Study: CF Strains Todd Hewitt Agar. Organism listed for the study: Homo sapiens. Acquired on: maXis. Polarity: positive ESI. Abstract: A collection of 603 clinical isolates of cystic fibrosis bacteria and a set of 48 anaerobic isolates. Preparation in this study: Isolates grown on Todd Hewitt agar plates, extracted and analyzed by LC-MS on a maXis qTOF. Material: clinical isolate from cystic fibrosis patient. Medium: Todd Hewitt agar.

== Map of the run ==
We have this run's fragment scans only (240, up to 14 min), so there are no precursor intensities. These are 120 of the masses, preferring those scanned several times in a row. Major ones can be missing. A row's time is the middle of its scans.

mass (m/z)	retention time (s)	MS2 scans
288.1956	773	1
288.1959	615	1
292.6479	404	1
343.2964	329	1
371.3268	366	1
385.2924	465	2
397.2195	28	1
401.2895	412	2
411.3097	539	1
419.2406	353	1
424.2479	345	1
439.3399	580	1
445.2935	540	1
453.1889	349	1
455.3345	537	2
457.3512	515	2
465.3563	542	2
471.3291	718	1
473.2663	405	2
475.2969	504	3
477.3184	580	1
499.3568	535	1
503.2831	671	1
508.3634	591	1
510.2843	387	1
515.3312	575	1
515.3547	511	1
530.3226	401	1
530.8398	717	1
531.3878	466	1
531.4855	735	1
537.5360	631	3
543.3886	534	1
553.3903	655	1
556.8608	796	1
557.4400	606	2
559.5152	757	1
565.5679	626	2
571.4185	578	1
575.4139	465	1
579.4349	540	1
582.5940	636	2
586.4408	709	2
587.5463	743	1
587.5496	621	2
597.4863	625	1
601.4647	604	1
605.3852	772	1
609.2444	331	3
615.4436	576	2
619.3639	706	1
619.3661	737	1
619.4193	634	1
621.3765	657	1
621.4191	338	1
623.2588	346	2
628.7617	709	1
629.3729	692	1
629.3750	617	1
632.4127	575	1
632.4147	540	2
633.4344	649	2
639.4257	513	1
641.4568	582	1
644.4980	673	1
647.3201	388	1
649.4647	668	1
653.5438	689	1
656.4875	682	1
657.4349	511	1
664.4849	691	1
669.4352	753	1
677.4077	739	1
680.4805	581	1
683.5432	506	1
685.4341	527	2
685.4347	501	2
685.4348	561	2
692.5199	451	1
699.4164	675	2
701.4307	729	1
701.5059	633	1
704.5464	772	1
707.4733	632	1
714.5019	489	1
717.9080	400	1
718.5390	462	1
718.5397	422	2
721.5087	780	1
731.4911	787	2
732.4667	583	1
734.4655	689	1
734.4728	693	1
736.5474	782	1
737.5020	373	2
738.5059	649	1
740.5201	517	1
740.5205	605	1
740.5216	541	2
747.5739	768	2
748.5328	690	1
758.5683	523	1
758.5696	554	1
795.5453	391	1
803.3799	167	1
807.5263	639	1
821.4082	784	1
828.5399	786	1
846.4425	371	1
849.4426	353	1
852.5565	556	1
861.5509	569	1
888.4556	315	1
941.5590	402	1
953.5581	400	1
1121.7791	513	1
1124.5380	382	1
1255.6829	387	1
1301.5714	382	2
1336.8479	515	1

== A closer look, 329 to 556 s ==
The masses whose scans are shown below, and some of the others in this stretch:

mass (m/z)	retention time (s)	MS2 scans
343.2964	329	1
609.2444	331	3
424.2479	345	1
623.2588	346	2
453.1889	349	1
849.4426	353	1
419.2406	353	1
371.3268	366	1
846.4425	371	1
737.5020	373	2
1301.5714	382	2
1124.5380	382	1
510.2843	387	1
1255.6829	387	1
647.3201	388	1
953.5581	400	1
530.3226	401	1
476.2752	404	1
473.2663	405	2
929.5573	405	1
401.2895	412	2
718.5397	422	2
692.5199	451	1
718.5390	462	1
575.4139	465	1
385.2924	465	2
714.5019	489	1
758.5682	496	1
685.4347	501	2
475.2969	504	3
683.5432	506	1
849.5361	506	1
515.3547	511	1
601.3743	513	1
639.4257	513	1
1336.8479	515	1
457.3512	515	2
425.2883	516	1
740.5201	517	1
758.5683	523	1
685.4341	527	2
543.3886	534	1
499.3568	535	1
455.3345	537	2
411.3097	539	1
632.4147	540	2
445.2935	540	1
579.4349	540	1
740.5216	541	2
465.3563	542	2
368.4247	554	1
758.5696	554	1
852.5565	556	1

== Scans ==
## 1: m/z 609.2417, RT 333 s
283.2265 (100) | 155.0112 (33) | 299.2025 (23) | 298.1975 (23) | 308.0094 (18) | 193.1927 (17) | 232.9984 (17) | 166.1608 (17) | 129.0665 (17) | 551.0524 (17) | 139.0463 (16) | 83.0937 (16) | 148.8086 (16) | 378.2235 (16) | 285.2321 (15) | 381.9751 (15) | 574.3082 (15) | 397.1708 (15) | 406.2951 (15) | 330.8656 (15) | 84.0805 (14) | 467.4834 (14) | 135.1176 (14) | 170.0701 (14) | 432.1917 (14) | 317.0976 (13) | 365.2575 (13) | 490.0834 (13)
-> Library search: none. No formula scored well. Fragments with one fitting formula: 135.1176 C10H15+, 84.0805 C5H10N+.

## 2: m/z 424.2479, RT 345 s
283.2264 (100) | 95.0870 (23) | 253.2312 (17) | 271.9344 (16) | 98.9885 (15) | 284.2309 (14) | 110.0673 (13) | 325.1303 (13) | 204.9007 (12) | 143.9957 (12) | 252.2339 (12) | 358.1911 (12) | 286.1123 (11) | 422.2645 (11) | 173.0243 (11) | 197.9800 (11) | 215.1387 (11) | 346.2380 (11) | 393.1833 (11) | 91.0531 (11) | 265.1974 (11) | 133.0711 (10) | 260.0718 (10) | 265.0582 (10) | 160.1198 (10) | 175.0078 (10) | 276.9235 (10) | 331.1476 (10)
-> Assigned product ions: 283.2264 C17H31O3+, 197.9800 C3H5NO7P+, 91.0531 C7H7+. Fragments are those of a lysophosphatidylethanolamine. Mass fits LPE 14:1, C19H38NO7P, as [M+H]+. The chain is known only by its carbons and double bonds.

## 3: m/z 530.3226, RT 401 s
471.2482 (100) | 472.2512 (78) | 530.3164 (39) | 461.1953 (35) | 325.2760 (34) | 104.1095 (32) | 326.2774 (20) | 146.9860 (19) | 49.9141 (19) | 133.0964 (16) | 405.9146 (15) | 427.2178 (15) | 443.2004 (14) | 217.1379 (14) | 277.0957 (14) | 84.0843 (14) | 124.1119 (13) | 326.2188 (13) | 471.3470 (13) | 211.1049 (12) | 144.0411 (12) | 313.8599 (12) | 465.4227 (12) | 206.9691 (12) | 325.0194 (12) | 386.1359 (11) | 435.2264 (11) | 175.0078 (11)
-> Fragments: 471.2482 C22H41NaO7P+, 427.2178 C20H37NaO6P+, 124.1119 C8H14N+. A weak lead: LPC 17:1, C25H50NO7P, [M+Na]+. Confidence 0.64.

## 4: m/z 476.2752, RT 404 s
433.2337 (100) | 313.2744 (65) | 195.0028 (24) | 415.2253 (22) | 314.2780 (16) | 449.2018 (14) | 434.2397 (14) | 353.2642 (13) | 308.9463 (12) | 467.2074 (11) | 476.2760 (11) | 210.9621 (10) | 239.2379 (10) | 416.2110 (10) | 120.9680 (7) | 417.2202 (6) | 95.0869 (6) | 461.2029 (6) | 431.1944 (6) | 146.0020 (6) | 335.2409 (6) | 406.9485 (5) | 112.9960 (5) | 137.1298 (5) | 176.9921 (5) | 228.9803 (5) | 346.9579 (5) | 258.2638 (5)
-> A weak lead: LPE 16:0, C21H44NO7P, [M+Na]+. Confidence 0.63.

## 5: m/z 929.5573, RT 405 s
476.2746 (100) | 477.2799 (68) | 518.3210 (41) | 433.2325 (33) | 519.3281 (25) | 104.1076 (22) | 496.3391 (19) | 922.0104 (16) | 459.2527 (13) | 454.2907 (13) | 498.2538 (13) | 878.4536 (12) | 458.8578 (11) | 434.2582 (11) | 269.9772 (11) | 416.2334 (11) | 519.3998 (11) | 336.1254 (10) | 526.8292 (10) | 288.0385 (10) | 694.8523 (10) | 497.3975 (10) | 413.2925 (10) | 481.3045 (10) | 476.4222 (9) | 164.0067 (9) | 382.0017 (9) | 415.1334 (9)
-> Comes out with scan 4, and together they fit one molecule, C21H44NO7P, as [M+Na]+ there and [2M+Na]+ here. That would make the ion C42H88N2NaO14P2+.

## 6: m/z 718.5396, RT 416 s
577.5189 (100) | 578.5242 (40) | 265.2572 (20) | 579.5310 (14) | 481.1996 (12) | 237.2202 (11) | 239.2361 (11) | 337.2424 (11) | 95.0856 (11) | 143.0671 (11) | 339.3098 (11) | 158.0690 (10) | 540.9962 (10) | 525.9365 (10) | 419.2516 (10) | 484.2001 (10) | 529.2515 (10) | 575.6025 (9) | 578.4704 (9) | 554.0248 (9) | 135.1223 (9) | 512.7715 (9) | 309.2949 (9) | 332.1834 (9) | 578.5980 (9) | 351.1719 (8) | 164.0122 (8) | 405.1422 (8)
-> Peaks explained: 579.5310 C37H71O4+, 577.5189 C37H69O4+, 237.2202 C16H29O+. Level 3: PE 34:1 | C39H76NO8P | [M+H]+.

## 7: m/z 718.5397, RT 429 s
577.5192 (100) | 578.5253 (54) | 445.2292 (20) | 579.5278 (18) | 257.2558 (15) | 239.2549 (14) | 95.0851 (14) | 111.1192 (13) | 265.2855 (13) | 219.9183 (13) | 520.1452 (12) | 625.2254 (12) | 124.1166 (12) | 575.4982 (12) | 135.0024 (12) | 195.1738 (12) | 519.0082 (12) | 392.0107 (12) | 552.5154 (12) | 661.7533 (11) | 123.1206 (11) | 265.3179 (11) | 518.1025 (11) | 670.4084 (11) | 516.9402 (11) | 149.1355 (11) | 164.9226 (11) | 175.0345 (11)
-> Peaks explained: 578.5253 C33H73NO4P+, 577.5192 C37H69O4+, 95.0851 C7H11+. Lipid: PE 34:1 (C39H76NO8P, [M+H]+).

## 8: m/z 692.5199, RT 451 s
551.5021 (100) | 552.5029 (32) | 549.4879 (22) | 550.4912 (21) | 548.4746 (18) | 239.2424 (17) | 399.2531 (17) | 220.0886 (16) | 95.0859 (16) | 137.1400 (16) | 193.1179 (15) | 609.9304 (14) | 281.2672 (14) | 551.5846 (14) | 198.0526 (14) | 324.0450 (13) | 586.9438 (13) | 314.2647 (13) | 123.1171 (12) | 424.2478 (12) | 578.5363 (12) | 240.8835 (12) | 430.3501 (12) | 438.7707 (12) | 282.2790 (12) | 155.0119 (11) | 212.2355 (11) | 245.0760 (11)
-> Fragment formulas: 551.5021 C35H67O4+, 549.4879 C35H65O4+. Lipid: PE 32:0 (C37H74NO8P, [M+H]+).

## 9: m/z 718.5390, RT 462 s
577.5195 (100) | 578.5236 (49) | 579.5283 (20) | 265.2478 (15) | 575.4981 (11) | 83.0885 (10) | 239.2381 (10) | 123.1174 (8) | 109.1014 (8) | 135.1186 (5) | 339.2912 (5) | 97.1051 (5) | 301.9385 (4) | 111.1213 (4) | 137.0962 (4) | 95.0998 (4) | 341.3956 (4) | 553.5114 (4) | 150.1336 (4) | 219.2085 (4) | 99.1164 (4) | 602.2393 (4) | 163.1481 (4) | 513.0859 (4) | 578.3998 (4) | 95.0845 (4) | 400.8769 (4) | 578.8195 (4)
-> Fragments: 577.5195 C37H69O4+, 239.2381 C16H31O+, 123.1174 C9H15+, 109.1014 C8H13+. Lipid: PE 34:1 (C39H76NO8P, [M+H]+). Only the total of carbons and double bonds is known.

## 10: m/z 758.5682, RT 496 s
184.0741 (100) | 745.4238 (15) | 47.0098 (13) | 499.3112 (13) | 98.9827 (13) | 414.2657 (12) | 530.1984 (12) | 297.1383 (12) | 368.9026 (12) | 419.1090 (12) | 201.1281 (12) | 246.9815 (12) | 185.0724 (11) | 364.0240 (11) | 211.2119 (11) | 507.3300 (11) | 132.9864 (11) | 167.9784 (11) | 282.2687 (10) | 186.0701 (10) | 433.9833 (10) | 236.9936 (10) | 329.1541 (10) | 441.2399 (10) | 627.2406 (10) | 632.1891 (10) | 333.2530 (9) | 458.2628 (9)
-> phosphatidylcholine; PC 34:2; C42H80NO8P; [M+H]+.

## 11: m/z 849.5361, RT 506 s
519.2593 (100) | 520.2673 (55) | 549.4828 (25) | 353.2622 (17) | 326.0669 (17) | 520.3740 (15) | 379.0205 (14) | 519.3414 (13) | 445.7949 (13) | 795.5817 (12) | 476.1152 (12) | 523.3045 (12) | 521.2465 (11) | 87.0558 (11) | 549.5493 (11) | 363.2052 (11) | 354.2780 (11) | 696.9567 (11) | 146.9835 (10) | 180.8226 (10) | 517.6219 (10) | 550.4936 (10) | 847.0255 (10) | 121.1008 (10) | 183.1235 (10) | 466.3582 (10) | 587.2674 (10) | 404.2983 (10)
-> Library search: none. No formula scored well. Fragments with one fitting formula: 121.1008 C9H13+, 87.0558 C3H7N2O+.

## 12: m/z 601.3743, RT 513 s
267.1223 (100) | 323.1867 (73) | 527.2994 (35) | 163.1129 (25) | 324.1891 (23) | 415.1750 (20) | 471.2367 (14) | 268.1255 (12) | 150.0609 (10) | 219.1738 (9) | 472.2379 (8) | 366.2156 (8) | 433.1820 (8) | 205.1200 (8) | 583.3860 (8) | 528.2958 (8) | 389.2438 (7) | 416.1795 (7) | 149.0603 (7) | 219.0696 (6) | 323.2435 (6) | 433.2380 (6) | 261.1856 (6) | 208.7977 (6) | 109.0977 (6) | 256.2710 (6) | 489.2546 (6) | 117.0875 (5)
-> Likely formula C35H52O8 ([M+H]+, ion C35H53O8+). Confidence 0.76. Class: Benzene and substituted derivatives.
Chance of each structure for C35H52O8 [M+H]+:
CC(C)(C)c1cc(CCC(=O)OCC(CO)(CO)COC(=O)CCc2cc(C(C)(C)C)c(O)c(C(C)(C)C)c2)ccc1O (in silico) (12%)
something else (88%)

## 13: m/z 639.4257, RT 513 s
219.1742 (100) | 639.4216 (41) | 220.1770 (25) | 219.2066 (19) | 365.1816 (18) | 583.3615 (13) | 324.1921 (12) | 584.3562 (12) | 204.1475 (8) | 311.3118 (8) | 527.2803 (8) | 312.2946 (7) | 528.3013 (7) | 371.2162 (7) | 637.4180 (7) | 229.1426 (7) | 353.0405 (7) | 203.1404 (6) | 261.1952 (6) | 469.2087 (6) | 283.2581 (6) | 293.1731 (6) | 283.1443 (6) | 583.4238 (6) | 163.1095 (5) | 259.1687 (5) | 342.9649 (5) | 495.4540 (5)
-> Best ion formula, uncertain: C39H59O7+. Another ion of the same compound would help confirm this. Confidence 0.70.

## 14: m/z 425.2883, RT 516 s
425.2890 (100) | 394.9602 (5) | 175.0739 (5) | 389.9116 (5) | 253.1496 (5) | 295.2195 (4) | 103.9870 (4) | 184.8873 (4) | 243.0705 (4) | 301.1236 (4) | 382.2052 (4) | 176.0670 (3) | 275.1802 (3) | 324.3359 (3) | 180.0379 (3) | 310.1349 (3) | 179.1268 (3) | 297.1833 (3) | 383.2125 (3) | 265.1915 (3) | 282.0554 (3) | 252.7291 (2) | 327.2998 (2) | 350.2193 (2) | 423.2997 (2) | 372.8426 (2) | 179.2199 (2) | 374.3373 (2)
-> Best ion formula, uncertain: C22H42NaO6+. A better scan would help confirm this.

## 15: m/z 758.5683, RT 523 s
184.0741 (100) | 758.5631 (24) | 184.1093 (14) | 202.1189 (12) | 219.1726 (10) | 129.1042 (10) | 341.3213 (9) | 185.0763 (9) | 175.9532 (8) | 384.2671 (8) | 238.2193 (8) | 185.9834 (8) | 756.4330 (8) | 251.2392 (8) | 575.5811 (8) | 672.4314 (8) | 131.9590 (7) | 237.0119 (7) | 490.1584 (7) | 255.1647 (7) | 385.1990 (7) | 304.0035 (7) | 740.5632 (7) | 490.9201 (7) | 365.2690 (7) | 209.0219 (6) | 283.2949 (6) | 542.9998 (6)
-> Likely formula C42H80NO8P ([M+H]+, ion C42H81NO8P+). Confidence 1.00. Class: Glycerophospholipids.

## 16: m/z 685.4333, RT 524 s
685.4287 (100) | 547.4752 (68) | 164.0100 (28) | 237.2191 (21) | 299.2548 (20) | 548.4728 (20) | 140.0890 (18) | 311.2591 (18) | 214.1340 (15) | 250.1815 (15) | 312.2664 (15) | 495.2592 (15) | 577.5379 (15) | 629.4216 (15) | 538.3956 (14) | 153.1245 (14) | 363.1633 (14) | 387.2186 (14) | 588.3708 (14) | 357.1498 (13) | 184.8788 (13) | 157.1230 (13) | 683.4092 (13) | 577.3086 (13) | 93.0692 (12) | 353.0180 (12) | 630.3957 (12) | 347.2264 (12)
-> Best ion formula, uncertain: C42H63NaO4P+. Another ion of the same compound would help confirm this.

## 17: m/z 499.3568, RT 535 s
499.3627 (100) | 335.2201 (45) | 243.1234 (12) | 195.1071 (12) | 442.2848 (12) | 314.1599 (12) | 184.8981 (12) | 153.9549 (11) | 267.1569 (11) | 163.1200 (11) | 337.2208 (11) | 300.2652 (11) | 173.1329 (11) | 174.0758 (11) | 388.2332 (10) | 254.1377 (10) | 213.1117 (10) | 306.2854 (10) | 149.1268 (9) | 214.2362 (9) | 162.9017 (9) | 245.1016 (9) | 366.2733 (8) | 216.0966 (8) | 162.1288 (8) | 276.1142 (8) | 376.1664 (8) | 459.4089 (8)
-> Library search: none. No formula scored well. Fragments with one fitting formula: 173.1329 C13H17+, 149.1268 C6H17N2O2+.

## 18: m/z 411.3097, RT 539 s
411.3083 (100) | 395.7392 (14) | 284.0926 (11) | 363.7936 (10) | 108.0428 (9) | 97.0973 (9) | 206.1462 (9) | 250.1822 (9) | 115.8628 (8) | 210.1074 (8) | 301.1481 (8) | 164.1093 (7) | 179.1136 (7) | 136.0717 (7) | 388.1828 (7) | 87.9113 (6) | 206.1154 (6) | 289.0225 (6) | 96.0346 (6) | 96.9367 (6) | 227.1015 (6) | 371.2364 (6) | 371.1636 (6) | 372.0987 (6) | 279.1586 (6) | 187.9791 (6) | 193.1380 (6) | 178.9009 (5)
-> Best ion formula, uncertain: C22H44NaO5+. Another ion of the same compound would help confirm this.

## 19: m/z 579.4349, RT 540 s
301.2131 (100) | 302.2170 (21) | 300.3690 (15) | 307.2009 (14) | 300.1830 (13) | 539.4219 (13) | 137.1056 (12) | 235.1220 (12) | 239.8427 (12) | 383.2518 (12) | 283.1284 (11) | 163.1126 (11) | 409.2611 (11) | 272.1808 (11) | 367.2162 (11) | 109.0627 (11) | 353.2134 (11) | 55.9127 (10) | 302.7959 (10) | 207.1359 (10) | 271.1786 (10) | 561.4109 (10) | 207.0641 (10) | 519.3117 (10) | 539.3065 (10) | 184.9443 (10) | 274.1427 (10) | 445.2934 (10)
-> Best ion formula, uncertain: C31H60N2NaO6+. Another ion of the same compound would help confirm this. Confidence 0.74.

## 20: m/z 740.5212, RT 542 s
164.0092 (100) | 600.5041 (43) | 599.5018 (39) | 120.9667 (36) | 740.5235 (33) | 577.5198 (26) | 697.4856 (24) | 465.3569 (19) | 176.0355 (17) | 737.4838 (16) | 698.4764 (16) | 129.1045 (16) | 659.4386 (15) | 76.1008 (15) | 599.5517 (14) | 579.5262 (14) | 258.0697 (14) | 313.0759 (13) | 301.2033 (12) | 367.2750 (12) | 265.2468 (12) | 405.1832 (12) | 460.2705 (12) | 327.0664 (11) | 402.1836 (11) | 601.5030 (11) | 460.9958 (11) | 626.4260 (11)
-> Peaks explained: 599.5018 C39H67O4+, 465.3569 C28H49O5+, 164.0092 C4H7NO4P+. Likely the lipid PE 36:4 (C41H74NO8P, [M+H]+). Confidence 0.74.

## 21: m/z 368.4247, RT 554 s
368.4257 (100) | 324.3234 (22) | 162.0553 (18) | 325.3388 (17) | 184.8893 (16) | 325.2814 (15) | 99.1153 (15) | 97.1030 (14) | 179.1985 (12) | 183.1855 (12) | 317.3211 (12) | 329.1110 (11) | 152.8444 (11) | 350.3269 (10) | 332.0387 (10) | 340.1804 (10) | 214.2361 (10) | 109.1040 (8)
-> Best ion formula, uncertain: C25H54N+. A better scan would help confirm this. Much of the strong signal is not assigned to this ion.

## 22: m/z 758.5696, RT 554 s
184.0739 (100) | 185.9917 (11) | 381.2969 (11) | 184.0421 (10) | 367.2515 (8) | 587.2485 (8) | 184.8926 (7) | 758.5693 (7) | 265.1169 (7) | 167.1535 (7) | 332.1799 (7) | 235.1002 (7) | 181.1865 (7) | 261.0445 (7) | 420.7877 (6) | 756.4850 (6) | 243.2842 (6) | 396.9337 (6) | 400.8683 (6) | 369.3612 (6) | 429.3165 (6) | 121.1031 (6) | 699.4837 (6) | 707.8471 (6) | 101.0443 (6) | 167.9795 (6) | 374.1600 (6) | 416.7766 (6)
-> Level 3: PC 34:2 | C42H80NO8P | [M+H]+.

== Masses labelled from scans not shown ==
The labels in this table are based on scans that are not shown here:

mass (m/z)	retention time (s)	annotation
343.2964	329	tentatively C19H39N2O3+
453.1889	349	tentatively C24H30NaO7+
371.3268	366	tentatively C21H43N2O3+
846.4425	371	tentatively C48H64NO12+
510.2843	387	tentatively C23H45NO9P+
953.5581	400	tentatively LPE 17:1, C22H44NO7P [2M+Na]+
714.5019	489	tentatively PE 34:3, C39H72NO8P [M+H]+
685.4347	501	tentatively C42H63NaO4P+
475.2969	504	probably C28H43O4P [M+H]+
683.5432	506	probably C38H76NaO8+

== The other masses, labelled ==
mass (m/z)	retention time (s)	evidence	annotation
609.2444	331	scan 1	unassigned
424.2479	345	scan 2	LPE 14:1, C19H38NO7P [M+H]+
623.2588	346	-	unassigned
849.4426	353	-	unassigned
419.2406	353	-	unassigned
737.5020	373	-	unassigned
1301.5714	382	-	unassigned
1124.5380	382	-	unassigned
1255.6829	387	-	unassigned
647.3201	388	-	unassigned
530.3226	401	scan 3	tentatively LPC 17:1, C25H50NO7P [M+Na]+
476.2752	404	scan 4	tentatively LPE 16:0, C21H44NO7P [M+Na]+
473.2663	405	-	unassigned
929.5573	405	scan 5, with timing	probably [2M+Na]+ of the molecule that gives 476.2752 (tentatively LPE 16:0)
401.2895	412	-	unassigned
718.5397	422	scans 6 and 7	PE 34:1, C39H76NO8P [M+H]+
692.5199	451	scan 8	PE 32:0, C37H74NO8P [M+H]+
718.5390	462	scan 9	PE 34:1, C39H76NO8P [M+H]+
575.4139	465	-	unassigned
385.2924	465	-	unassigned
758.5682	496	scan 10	PC 34:2, C42H80NO8P [M+H]+
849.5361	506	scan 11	unassigned
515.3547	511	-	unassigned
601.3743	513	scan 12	probably C35H52O8 [M+H]+
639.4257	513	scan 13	tentatively C39H59O7+
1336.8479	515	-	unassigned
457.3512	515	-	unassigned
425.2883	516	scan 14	tentatively C22H42NaO6+
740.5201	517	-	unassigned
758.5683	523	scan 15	probably C42H80NO8P [M+H]+
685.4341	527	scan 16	tentatively C42H63NaO4P+
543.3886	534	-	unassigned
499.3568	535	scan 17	unassigned
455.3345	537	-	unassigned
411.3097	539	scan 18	tentatively C22H44NaO5+
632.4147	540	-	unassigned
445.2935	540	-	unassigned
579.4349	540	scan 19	tentatively C31H60N2NaO6+
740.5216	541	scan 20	likely PE 36:4, C41H74NO8P [M+H]+
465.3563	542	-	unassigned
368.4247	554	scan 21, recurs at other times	tentatively C25H54N+ (the spectrum may be mixed) (perhaps background, or a peak's tail)
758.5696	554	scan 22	PC 34:2, C42H80NO8P [M+H]+
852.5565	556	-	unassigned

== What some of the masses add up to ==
- At 404 s, 2 masses probably come from one molecule, tentatively LPE 16:0 (C21H44NO7P): 476.2752 [M+Na]+ and 929.5573 [2M+Na]+.